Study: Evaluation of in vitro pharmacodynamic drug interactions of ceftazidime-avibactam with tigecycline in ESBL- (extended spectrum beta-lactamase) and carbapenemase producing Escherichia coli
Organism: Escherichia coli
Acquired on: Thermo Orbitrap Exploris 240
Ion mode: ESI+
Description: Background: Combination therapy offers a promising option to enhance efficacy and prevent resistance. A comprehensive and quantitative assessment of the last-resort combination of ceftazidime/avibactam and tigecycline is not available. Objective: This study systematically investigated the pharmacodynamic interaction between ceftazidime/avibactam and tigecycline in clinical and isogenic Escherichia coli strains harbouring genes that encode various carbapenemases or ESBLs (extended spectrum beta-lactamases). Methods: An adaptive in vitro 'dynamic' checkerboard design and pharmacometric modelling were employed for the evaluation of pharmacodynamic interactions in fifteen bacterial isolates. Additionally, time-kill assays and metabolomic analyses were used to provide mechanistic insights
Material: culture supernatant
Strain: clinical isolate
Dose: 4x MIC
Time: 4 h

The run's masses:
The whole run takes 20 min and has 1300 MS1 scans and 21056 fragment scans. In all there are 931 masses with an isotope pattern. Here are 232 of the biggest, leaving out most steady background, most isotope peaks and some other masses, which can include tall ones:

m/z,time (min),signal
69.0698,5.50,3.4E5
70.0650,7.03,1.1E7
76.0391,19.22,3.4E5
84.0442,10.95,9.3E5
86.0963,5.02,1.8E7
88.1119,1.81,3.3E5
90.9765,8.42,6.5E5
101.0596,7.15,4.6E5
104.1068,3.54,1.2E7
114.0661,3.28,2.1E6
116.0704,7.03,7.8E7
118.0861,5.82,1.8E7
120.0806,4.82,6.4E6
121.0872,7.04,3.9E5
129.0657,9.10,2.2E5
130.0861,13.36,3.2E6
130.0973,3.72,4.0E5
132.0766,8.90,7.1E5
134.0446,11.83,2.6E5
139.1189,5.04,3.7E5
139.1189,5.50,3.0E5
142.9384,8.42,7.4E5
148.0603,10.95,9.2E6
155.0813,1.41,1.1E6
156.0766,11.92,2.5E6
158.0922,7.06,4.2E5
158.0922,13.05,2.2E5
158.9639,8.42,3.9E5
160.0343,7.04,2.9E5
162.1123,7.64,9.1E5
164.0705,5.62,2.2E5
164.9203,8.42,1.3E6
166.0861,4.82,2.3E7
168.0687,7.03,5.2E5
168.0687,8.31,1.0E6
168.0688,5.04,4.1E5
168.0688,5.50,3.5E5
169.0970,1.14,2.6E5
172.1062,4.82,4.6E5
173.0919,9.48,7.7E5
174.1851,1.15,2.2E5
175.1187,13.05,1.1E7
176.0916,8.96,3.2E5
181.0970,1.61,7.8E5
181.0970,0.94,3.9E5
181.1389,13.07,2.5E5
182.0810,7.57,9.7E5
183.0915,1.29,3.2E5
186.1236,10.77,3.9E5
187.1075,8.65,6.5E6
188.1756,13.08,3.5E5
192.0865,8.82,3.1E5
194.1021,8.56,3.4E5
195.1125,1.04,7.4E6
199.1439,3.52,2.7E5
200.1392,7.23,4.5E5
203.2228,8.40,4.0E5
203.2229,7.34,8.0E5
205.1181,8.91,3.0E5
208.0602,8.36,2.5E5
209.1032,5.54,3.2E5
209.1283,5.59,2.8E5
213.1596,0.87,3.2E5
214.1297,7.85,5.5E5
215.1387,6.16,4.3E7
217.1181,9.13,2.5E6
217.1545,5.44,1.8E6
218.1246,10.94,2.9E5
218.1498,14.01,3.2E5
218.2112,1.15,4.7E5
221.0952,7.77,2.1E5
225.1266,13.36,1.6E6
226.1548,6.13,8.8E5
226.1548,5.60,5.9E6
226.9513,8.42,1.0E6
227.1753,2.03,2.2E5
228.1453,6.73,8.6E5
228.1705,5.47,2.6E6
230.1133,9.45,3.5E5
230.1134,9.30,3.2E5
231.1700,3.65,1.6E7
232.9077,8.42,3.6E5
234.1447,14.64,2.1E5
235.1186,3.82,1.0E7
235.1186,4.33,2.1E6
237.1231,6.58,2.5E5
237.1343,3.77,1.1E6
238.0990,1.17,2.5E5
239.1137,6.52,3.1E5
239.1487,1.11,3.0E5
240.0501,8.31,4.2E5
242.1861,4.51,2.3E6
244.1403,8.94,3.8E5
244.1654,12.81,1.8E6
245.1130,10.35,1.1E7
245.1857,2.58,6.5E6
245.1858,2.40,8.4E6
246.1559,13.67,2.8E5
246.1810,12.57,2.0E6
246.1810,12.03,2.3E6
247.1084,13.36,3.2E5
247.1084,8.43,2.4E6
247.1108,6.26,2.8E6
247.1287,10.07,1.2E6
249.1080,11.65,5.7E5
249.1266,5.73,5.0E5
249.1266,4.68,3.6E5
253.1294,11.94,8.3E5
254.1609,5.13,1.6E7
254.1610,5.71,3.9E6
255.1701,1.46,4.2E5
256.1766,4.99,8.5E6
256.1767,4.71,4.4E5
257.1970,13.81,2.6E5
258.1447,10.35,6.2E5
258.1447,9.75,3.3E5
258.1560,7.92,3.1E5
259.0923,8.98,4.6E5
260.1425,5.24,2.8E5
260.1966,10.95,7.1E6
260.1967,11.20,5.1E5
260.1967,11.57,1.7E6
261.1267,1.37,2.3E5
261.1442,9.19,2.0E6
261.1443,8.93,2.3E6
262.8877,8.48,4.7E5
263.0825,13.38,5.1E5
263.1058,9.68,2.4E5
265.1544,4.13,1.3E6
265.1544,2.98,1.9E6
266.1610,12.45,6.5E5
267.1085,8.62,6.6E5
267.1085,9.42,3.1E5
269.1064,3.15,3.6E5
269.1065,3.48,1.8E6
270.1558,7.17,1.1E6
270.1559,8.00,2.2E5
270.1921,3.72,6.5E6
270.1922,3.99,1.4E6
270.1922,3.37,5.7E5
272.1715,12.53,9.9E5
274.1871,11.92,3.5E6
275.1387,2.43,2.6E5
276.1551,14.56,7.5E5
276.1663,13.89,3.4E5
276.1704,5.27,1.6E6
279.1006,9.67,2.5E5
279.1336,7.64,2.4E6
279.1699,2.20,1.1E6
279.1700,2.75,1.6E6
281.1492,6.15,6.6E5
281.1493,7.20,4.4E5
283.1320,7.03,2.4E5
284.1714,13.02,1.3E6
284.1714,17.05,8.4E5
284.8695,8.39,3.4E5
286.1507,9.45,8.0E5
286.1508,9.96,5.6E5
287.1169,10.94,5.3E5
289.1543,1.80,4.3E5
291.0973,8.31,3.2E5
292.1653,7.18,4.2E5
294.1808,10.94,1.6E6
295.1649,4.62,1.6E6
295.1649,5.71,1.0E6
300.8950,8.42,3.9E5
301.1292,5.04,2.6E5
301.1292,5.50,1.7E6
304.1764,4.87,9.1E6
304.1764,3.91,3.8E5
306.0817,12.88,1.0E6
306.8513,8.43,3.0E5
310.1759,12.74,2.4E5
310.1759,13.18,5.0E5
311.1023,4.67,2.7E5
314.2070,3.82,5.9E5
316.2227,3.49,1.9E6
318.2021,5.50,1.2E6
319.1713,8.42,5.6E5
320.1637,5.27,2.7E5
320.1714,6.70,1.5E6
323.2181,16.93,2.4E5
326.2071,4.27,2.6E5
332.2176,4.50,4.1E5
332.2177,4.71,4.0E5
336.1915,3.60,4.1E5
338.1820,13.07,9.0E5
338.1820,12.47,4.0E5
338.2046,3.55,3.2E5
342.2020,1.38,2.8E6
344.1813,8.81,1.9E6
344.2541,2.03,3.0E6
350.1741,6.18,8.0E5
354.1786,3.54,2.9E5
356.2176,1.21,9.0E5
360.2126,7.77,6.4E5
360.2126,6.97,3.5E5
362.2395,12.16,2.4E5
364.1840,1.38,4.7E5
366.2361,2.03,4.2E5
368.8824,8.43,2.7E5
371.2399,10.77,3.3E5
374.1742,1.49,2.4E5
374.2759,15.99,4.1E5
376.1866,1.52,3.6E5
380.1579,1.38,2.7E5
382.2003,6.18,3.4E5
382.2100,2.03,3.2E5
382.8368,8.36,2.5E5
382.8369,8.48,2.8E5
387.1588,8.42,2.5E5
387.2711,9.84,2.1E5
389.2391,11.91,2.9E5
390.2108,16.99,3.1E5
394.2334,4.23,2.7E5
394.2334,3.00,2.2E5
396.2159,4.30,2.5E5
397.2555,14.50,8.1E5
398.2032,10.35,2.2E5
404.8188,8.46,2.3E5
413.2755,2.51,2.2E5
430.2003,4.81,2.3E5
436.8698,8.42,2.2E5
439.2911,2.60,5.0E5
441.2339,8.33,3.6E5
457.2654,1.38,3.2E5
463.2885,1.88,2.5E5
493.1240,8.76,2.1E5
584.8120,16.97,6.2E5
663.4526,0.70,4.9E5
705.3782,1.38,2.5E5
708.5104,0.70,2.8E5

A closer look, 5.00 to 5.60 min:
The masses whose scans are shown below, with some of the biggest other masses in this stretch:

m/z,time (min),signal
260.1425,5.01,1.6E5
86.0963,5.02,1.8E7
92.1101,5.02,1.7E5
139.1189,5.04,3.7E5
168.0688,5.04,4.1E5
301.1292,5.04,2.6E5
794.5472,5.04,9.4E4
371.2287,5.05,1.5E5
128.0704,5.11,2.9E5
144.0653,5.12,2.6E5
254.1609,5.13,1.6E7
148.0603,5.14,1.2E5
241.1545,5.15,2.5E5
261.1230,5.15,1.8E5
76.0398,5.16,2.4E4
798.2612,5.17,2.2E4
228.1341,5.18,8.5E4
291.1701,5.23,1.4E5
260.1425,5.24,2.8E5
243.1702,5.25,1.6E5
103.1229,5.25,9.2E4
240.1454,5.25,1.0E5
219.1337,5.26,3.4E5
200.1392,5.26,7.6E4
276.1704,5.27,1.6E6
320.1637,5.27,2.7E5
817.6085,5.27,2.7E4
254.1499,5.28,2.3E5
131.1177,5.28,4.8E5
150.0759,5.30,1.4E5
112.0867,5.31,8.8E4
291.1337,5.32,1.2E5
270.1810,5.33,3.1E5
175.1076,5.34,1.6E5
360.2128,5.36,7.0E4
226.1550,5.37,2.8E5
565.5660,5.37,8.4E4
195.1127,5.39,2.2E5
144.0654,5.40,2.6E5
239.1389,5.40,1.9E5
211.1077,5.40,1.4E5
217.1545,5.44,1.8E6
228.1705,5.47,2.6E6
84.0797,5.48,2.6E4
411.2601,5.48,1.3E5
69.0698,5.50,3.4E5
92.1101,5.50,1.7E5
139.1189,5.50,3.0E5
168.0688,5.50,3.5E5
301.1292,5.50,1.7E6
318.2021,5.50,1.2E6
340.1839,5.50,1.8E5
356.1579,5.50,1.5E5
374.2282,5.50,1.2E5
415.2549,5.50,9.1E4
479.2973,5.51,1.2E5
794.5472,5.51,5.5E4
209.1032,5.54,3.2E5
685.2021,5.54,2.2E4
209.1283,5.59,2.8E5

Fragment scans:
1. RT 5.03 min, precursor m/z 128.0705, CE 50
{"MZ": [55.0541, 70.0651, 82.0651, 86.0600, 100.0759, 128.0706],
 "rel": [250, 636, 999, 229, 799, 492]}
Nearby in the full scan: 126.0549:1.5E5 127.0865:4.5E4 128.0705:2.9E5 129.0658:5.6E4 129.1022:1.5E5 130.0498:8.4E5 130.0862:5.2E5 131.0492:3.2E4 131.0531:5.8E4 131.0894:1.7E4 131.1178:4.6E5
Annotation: Likely formula C6H9NO2 ([M+H]+, ion C6H10NO2+). Confidence 0.84.
Annotated peaks:
55.0541 C4H7+
70.0651 C4H8N+
82.0651 C5H8N+
86.0600 C4H8NO+
100.0759 C5H10NO+
128.0706 C6H10NO2+ (precursor)

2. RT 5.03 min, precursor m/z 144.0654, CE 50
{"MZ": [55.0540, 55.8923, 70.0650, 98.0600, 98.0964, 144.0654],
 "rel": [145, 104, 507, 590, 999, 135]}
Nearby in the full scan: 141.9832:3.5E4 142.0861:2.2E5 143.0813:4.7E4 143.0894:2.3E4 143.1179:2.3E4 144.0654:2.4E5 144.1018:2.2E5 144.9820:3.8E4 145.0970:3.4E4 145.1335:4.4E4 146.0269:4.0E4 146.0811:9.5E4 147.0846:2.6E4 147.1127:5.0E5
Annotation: Likely formula C6H9NO3 ([M+H]+, ion C6H10NO3+). Confidence 0.89.
Structure candidates for C6H9NO3 [M+H]+, most likely first:
O=C1CCCC(C(=O)O)N1 (0.08)
[(2R)-1-methyl-5-oxopyrrolidin-2-yl] formate, CN1C(=O)CCC1OC=O (0.05)
4-methyl-5-oxopyrrolidine-2-carboxylic acid, CC1CC(C(=O)O)NC1=O (0.04)
1-formylpyrrolidine-2-carboxylic acid, O=CN1CCCC1C(=O)O (0.03)
not listed (0.80)
Annotated peaks:
55.0540 C4H7+
70.0650 C4H8N+
98.0600 C5H8NO+
144.0654 C6H10NO3+ (precursor)

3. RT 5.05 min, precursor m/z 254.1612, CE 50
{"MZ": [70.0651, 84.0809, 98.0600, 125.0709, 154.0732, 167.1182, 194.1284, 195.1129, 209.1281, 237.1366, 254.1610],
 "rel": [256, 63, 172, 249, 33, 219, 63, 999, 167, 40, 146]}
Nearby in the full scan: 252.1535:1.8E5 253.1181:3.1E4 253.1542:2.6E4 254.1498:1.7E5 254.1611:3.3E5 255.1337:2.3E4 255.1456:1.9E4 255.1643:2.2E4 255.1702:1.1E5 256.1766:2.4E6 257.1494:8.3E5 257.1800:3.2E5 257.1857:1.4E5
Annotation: Tentatively Verpacamide A, NC(N)=NCCCC1NC(=O)C2CCCN2C1=O or a related isomer (C11H19N5O2, [M+H]+). Confidence 0.58.
Annotated peaks:
70.0651 C4H8N+
84.0809 C5H10N+
98.0600 C5H8NO+
125.0709 C6H9N2O+
167.1182 C9H15N2O+
194.1284 C10H16N3O+
195.1129 C10H15N2O2+
254.1610 C11H20N5O2+ (precursor)

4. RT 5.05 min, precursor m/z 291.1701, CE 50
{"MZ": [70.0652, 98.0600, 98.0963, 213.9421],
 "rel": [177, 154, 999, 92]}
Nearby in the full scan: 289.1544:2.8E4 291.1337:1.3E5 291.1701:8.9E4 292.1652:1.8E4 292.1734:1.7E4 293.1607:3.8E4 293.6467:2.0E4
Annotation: Tentatively ethyl piperidinoacetylaminobenzoate, CCOC(=O)c1ccc(NC(=O)CN2CCCCC2)cc1 or a related isomer (C16H22N2O3, [M+H]+). Confidence 0.52. The spectrum may be mixed.
Structure candidates for C16H22N2O3 [M+H]+, most likely first:
ethyl piperidinoacetylaminobenzoate, CCOC(=O)c1ccc(NC(=O)CN2CCCCC2)cc1 (0.38)
CN1CCCCC1C(=O)NC(Cc1ccccc1)C(=O)O (0.05)
not listed (0.57)
Annotated peaks:
70.0652 C4H8N+
98.0600 C5H8NO+
98.0963 C6H12N+

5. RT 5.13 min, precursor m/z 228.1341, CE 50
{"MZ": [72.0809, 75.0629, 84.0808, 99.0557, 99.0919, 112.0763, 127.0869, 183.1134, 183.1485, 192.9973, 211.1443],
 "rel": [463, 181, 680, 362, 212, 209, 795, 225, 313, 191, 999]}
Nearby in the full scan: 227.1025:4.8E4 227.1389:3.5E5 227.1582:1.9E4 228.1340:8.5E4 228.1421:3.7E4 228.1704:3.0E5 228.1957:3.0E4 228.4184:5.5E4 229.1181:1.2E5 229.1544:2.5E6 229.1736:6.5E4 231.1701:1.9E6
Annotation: Small ions: 127.0869 C6H11N2O+, 99.0919 C5H11N2+, 84.0808 C5H10N+, 72.0809 C4H10N+. Often a marker: 84.0808 (lysine or pipecolate immonium); isomers are possible. The spectrum may be mixed.

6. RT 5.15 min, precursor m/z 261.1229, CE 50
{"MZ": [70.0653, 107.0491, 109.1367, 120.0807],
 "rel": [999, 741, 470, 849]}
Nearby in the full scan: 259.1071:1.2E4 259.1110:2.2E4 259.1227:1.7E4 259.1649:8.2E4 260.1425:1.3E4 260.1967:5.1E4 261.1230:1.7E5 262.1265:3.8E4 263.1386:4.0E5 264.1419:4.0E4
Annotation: cyclo(tyrosyl-prolyl), O=C1NC(Cc2ccc(O)cc2)C(=O)N2CCCC12 or a close isomer (C14H16N2O3, [M+H]+). Confidence 0.92.
Structure candidates for C14H16N2O3 [M+H]+, most likely first:
cyclo(tyrosyl-prolyl), O=C1NC(Cc2ccc(O)cc2)C(=O)N2CCCC12 (0.46)
not listed (0.54)
Annotated peaks:
70.0653 C4H8N+
107.0491 C7H7O+
120.0807 C8H10N+

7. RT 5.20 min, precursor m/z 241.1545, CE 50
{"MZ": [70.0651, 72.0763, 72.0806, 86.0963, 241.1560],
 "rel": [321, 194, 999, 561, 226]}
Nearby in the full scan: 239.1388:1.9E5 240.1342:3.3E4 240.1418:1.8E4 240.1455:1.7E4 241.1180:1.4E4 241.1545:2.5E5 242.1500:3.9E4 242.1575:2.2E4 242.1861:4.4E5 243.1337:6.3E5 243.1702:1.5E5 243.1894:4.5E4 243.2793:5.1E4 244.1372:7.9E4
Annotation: Ion formula probably C12H21N2O3+. Confidence 0.85.
Annotated peaks:
70.0651 C4H8N+
72.0806 C4H10N+
86.0963 C5H12N+
241.1560 C12H21N2O3+ (precursor)

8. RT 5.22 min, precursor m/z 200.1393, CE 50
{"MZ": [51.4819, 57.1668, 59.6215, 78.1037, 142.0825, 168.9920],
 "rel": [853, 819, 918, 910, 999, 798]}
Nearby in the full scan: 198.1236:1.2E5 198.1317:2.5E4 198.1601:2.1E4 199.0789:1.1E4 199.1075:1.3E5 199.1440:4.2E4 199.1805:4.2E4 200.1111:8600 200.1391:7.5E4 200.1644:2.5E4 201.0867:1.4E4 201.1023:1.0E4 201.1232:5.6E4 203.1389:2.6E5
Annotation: Ion formula probably C9H18N3O2+. Another ion of the same compound would help confirm this. Some main peaks are unassigned, so the spectrum may be mixed.

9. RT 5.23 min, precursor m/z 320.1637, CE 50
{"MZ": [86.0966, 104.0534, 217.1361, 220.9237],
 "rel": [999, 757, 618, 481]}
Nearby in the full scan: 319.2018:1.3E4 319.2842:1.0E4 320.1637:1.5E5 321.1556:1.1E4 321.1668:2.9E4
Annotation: Likely formula C13H25N3O4S ([M+H]+, ion C13H26N3O4S+). Confidence 0.72.
Structure candidates for C13H25N3O4S [M+H]+, most likely first:
Met-Leu-Gly, CSCCC(N)C(=O)NC(CC(C)C)C(=O)NCC(=O)O (0.26)
Met-Ile-Gly, CCC(C)C(NC(=O)C(N)CCSC)C(=O)NCC(=O)O (0.17)
Ile-Met-Gly, CCC(C)C(N)C(=O)NC(CCSC)C(=O)NCC(=O)O (0.06)
Leu-Met-Gly, CSCCC(NC(=O)C(N)CC(C)C)C(=O)NCC(=O)O (0.06)
not listed (0.45)
Annotated peaks:
86.0966 C5H12N+
104.0534 C4H10NS+
217.1361 C10H21N2OS+

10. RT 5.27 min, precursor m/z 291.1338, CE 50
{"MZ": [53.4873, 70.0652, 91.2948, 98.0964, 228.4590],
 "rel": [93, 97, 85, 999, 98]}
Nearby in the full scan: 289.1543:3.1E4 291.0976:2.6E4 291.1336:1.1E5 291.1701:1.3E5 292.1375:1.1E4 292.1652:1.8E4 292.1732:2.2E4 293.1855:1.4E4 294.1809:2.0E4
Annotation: Likely formula C15H18N2O4 ([M+H]+, ion C15H19N2O4+). Confidence 0.87. The spectrum may be mixed.
Annotated peaks:
70.0652 C4H8N+
98.0964 C6H12N+

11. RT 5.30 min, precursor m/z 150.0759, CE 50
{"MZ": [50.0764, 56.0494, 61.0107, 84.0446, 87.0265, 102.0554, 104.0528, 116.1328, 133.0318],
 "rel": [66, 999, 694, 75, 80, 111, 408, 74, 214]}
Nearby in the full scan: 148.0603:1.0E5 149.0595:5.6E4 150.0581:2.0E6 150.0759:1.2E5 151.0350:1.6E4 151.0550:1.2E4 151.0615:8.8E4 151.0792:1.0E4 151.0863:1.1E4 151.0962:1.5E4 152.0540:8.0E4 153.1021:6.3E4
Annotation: Likely formula C5H11NO4 ([M+H]+, ion C5H12NO4+). Some main peaks are unassigned, so the spectrum may be mixed. The spectrum may be mixed.

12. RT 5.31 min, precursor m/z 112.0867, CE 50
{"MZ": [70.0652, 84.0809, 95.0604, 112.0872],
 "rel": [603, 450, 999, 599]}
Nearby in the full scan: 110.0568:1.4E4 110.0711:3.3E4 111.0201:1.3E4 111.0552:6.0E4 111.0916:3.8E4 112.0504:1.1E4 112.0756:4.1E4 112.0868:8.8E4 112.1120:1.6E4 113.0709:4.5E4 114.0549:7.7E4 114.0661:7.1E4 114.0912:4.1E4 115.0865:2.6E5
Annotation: Likely formula C5H9N3 ([M+H]+, ion C5H10N3+). Confidence 0.76.
Annotated peaks:
70.0652 C4H8N+
95.0604 C5H7N2+
112.0872 C5H10N3+ (precursor)

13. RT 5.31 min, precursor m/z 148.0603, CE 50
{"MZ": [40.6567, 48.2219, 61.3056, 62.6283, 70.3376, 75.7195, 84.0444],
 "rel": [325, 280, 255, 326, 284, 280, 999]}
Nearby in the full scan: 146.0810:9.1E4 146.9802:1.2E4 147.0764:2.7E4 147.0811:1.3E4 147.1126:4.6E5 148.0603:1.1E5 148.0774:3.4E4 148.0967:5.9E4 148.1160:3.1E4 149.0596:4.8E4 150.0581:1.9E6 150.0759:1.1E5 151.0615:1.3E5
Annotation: Composition C5H10NO4+; not identified further. A better scan would help confirm this. Some main peaks are unassigned, so the spectrum may be mixed. The spectrum may be mixed.

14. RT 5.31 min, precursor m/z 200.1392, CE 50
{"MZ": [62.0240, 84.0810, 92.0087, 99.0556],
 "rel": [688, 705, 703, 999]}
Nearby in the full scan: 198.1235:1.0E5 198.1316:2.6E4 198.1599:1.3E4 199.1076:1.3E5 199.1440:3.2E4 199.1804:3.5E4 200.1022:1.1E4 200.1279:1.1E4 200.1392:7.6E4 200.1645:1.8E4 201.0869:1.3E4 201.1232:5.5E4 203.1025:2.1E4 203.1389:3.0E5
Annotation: Ion formula probably C9H18N3O2+. Confidence 0.64.
Annotated peaks:
62.0240 CH4NO2+
84.0810 C5H10N+
99.0556 C4H7N2O+

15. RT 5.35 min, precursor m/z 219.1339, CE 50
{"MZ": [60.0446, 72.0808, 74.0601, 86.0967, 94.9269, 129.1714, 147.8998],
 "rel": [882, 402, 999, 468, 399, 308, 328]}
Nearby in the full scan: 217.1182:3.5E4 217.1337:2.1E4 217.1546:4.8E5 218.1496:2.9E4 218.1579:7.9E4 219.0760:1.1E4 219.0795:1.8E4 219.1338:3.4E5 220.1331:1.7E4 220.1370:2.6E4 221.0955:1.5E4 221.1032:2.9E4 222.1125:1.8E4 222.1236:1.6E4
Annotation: Likely formula C9H18N2O4 ([M+H]+, ion C9H19N2O4+). Confidence 0.96. Likely class: Carboxylic acids and derivatives.
Annotated peaks:
60.0446 C2H6NO+
72.0808 C4H10N+
74.0601 C3H8NO+
86.0967 C5H12N+

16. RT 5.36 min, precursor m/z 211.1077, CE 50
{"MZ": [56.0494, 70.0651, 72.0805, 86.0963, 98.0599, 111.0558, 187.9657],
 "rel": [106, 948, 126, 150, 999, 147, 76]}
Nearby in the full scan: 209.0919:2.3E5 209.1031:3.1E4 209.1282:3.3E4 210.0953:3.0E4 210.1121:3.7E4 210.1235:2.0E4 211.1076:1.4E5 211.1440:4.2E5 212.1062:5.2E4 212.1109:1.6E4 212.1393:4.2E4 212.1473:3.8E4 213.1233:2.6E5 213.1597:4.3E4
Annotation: Composition C10H15N2O3+; not identified further. Confidence 0.99.
Structure candidates for C10H14N2O3 [M+H]+, most likely first:
Cyclic-Pro-hyp, O=C1C2CC(O)CN2C(=O)C2CCCN12 (0.11)
not listed (0.89)
Annotated peaks:
56.0494 C3H6N+
70.0651 C4H8N+
72.0805 C4H10N+
86.0963 C5H12N+
98.0599 C5H8NO+
111.0558 C5H7N2O+

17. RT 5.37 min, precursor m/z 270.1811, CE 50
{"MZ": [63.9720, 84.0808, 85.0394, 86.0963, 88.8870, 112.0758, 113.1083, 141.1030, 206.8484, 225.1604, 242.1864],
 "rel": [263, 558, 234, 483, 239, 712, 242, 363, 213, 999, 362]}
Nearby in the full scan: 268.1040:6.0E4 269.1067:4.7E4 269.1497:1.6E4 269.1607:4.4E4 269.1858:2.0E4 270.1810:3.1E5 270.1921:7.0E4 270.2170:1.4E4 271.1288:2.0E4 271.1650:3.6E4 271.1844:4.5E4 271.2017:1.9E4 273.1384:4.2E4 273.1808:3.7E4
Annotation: Composition C13H24N3O3+; not identified further. Confidence 0.94. Likely class: Carboxylic acids and derivatives.
Annotated peaks:
84.0808 C5H10N+
85.0394 C3H5N2O+
86.0963 C5H12N+
112.0758 C6H10NO+
113.1083 C6H13N2+
141.1030 C7H13N2O+
225.1604 C12H21N2O2+
242.1864 C12H24N3O2+

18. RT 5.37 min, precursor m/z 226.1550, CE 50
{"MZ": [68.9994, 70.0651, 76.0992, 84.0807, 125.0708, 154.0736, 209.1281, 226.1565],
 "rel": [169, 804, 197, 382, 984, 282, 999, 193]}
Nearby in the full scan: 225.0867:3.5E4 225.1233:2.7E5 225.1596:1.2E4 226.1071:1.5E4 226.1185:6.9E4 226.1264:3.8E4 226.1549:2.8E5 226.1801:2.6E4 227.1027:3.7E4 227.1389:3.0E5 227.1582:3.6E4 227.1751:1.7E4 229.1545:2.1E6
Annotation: Composition C11H20N3O2+; not identified further. Confidence 0.99.
Annotated peaks:
70.0651 C4H8N+
84.0807 C5H10N+
125.0708 C6H9N2O+
154.0736 C7H10N2O2+•
209.1281 C11H17N2O2+
226.1565 C11H20N3O2+ (precursor)

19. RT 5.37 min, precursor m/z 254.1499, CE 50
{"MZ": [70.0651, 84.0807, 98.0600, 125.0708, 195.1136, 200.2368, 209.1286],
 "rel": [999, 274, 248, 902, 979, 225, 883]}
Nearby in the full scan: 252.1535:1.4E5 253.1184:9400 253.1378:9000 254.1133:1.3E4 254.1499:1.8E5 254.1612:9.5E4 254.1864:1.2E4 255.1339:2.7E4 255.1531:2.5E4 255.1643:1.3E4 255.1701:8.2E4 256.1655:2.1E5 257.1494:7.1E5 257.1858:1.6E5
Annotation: Composition C12H20N3O3+; not identified further. Confidence 0.92. Likely class: Carboxylic acids and derivatives.
Annotated peaks:
70.0651 C4H8N+
84.0807 C5H10N+
98.0600 C5H8NO+
125.0708 C6H9N2O+
195.1136 C10H15N2O2+
209.1286 C11H17N2O2+

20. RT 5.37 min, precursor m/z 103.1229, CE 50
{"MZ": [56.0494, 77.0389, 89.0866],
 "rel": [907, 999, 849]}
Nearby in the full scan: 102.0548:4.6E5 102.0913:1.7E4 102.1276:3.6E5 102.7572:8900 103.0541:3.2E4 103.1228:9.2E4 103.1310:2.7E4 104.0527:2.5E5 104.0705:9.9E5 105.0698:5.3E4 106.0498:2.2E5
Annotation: Ion formula probably C5H15N2+.

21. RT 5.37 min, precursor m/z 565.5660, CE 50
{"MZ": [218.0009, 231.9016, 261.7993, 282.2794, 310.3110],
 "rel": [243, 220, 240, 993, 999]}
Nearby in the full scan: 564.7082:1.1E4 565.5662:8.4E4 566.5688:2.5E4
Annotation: Composition C36H73N2O2+; not identified further. Confidence 0.91.
Structure candidates for C36H72N2O2 [M+H]+, most likely first:
N-[2-(hexadecanoylamino)ethyl]octadecanamide, CCCCCCCCCCCCCCCCCC(=O)NCCNC(=O)CCCCCCCCCCCCCCC (0.18)
N-[4-(hexadecanoylamino)butyl]hexadecanamide, CCCCCCCCCCCCCCCC(=O)NCCCCNC(=O)CCCCCCCCCCCCCCC (0.04)
not listed (0.78)
Annotated peaks:
282.2794 C18H36NO+
310.3110 C20H40NO+

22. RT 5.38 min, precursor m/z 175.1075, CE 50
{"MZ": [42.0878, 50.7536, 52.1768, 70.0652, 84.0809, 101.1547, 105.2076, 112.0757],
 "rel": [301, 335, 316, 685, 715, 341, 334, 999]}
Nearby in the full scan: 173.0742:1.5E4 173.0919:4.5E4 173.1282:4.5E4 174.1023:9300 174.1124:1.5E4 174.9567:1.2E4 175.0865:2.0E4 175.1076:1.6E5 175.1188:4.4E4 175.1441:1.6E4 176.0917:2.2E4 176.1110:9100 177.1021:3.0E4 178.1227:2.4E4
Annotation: Composition C7H15N2O3+; not identified further. Confidence 0.99. Likely class: Carboxylic acids and derivatives.
Structure candidates for C7H14N2O3 [M+H]+, most likely first:
N-epsilon-Formyl-L-lysine, NC(CCCCNC=O)C(=O)O (0.14)
not listed (0.86)
Annotated peaks:
70.0652 C4H8N+
84.0809 C5H10N+
112.0757 C6H10NO+

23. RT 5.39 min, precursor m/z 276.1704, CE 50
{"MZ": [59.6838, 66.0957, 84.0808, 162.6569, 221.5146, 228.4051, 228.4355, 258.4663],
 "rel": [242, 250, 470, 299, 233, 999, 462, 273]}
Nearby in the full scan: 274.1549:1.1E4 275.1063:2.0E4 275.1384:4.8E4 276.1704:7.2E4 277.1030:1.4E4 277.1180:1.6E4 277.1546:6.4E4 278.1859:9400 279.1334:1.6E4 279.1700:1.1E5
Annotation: Composition C15H22N3O2+; not identified further. A better scan would help confirm this. Some main peaks are unassigned, so the spectrum may be mixed.

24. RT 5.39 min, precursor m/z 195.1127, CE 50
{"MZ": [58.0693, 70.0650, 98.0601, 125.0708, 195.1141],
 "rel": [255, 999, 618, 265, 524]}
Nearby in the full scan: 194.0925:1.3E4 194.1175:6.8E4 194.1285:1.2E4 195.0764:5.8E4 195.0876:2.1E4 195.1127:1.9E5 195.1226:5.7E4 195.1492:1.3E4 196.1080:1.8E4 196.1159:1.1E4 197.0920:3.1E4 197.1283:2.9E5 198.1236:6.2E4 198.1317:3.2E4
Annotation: Composition C10H15N2O2+; not identified further. Confidence 0.98.
Annotated peaks:
70.0650 C4H8N+
98.0601 C5H8NO+
125.0708 C6H9N2O+
195.1141 C10H15N2O2+ (precursor)

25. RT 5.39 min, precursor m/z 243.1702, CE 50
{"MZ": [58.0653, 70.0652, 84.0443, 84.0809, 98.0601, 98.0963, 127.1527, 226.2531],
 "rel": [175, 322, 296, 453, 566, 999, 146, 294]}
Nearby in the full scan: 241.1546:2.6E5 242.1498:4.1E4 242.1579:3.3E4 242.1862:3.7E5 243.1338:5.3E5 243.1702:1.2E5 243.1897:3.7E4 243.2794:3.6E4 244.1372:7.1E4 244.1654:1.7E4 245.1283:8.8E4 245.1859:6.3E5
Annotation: Composition C12H23N2O3+; not identified further. Confidence 0.96.
Annotated peaks:
58.0653 C3H8N+
70.0652 C4H8N+
84.0443 C4H6NO+
84.0809 C5H10N+
98.0601 C5H8NO+
98.0963 C6H12N+

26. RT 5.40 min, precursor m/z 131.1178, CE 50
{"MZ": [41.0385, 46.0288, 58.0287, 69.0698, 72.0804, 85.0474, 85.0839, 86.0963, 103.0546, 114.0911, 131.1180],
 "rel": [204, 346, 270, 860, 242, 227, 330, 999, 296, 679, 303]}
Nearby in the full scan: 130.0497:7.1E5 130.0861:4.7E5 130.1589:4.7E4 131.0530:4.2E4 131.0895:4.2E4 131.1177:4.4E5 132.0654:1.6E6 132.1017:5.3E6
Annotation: Likely formula C6H14N2O ([M+H]+, ion C6H15N2O+). Confidence 0.97. Likely class: Carboxylic acids and derivatives.
Structure candidates for C6H14N2O [M+H]+, most likely first:
N-(5-aminopentyl)formamide, NCCCCCNC=O (0.45)
not listed (0.55)
Annotated peaks:
41.0385 C3H5+
46.0288 CH4NO+
58.0287 C2H4NO+
69.0698 C5H9+
72.0804 C4H10N+
86.0963 C5H12N+
114.0911 C6H12NO+
131.1180 C6H15N2O+ (precursor)

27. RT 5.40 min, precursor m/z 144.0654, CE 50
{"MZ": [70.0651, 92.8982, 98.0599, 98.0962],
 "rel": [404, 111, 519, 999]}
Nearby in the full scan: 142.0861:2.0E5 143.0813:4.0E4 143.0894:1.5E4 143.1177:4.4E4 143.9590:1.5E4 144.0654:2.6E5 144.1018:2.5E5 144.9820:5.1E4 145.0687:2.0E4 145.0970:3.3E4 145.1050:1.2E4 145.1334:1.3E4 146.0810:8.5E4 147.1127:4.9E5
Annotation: Composition C6H10NO3+; not identified further. The spectrum may be mixed.

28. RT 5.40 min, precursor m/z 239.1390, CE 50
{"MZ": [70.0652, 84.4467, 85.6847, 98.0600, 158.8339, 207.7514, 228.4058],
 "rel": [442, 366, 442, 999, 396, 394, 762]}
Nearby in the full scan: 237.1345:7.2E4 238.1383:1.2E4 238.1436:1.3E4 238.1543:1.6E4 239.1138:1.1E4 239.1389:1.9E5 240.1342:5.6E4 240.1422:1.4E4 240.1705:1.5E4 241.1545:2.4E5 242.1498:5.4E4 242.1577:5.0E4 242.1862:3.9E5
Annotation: Composition C12H19N2O3+; not identified further. A better scan would help confirm this. Some main peaks are unassigned, so the spectrum may be mixed.

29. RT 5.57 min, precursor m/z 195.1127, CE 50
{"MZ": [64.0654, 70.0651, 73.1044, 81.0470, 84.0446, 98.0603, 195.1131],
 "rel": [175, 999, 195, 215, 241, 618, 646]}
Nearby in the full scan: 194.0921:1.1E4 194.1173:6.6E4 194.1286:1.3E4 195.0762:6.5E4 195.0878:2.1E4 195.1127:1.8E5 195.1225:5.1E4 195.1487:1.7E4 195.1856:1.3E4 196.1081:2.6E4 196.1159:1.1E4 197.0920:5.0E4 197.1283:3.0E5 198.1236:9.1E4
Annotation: Ion formula probably C10H15N2O2+. Confidence 0.90.
Annotated peaks:
70.0651 C4H8N+
84.0446 C4H6NO+
98.0603 C5H8NO+
195.1131 C10H15N2O2+ (precursor)

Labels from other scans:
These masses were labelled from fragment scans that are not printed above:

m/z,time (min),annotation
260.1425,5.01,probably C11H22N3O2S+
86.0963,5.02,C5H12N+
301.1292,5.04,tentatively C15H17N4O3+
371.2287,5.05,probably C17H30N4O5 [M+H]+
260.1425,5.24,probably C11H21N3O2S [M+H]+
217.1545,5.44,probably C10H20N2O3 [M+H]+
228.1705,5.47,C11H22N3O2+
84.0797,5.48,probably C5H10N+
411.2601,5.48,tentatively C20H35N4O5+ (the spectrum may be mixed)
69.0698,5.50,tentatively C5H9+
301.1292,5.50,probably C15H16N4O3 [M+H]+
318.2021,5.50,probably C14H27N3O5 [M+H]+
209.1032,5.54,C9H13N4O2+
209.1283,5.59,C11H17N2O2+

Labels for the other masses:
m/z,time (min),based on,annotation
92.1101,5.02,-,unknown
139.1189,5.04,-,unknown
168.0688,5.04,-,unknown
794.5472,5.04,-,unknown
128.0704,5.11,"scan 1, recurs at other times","probably C6H9NO2 [M+H]+ (perhaps background, or a peak's tail)"
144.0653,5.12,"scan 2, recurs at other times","probably C6H9NO3 [M+H]+ (perhaps background, or a peak's tail)"
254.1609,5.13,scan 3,"tentatively Verpacamide A or an isomer, C11H19N5O2 [M+H]+"
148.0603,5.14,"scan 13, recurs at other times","probably C5H10NO4+ (the spectrum may be mixed) (perhaps background, or a peak's tail)"
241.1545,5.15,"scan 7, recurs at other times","tentatively C12H21N2O3+ (perhaps background, or a peak's tail)"
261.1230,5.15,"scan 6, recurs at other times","cyclo(tyrosyl-prolyl) or an isomer, C14H16N2O3 [M+H]+ (perhaps background, or a peak's tail)"
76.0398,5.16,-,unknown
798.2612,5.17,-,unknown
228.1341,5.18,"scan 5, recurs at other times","unknown (perhaps background, or a peak's tail)"
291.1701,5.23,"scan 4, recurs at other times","tentatively ethyl piperidinoacetylaminobenzoate or an isomer, C16H22N2O3 [M+H]+ (the spectrum may be mixed) (perhaps background, or a peak's tail)"
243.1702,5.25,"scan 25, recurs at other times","C12H23N2O3+ (perhaps background, or a peak's tail)"
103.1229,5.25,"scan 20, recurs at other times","tentatively C5H15N2+ (perhaps background, or a peak's tail)"
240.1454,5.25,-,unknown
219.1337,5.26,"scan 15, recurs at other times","probably C9H18N2O4 [M+H]+ (perhaps background, or a peak's tail)"
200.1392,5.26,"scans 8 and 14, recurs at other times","tentatively C9H18N3O2+ (the spectrum may be mixed) (perhaps background, or a peak's tail)"
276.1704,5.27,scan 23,probably C15H22N3O2+ (the spectrum may be mixed)
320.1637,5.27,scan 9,probably C13H25N3O4S [M+H]+
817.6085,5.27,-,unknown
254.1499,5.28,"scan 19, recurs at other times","C12H20N3O3+ (perhaps background, or a peak's tail)"
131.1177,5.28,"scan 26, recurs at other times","probably C6H14N2O [M+H]+ (perhaps background, or a peak's tail)"
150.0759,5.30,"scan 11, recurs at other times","probably C5H11NO4 [M+H]+ (the spectrum may be mixed) (perhaps background, or a peak's tail)"
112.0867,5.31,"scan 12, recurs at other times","probably C5H9N3 [M+H]+ (perhaps background, or a peak's tail)"
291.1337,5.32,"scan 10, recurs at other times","probably C15H18N2O4 [M+H]+ (the spectrum may be mixed) (perhaps background, or a peak's tail)"
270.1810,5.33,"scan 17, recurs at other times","C13H24N3O3+ (perhaps background, or a peak's tail)"
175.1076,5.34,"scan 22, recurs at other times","C7H15N2O3+ (perhaps background, or a peak's tail)"
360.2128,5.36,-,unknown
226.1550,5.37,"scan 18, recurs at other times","C11H20N3O2+ (perhaps background, or a peak's tail)"
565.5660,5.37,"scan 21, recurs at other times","C36H73N2O2+ (perhaps background, or a peak's tail)"
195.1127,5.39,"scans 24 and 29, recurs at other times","C10H15N2O2+ (perhaps background, or a peak's tail)"
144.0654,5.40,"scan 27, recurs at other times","probably C6H10NO3+ (the spectrum may be mixed) (perhaps background, or a peak's tail)"
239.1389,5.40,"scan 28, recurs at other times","probably C12H19N2O3+ (the spectrum may be mixed) (perhaps background, or a peak's tail)"
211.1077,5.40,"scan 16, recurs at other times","C10H15N2O3+ (perhaps background, or a peak's tail)"
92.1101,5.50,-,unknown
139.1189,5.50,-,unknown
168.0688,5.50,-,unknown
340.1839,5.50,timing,probably [M+Na]+ of the molecule that gives 318.2021 (C14H27N3O5)
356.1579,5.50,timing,probably [M+K]+ of the molecule that gives 318.2021 (C14H27N3O5)
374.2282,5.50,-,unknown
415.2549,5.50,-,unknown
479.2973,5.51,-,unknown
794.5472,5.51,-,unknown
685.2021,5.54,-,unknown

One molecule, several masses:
- At 5.50 min, 3 masses probably come from one molecule, C14H27N3O5: 318.2021 [M+H]+, 340.1839 [M+Na]+ and 356.1579 [M+K]+.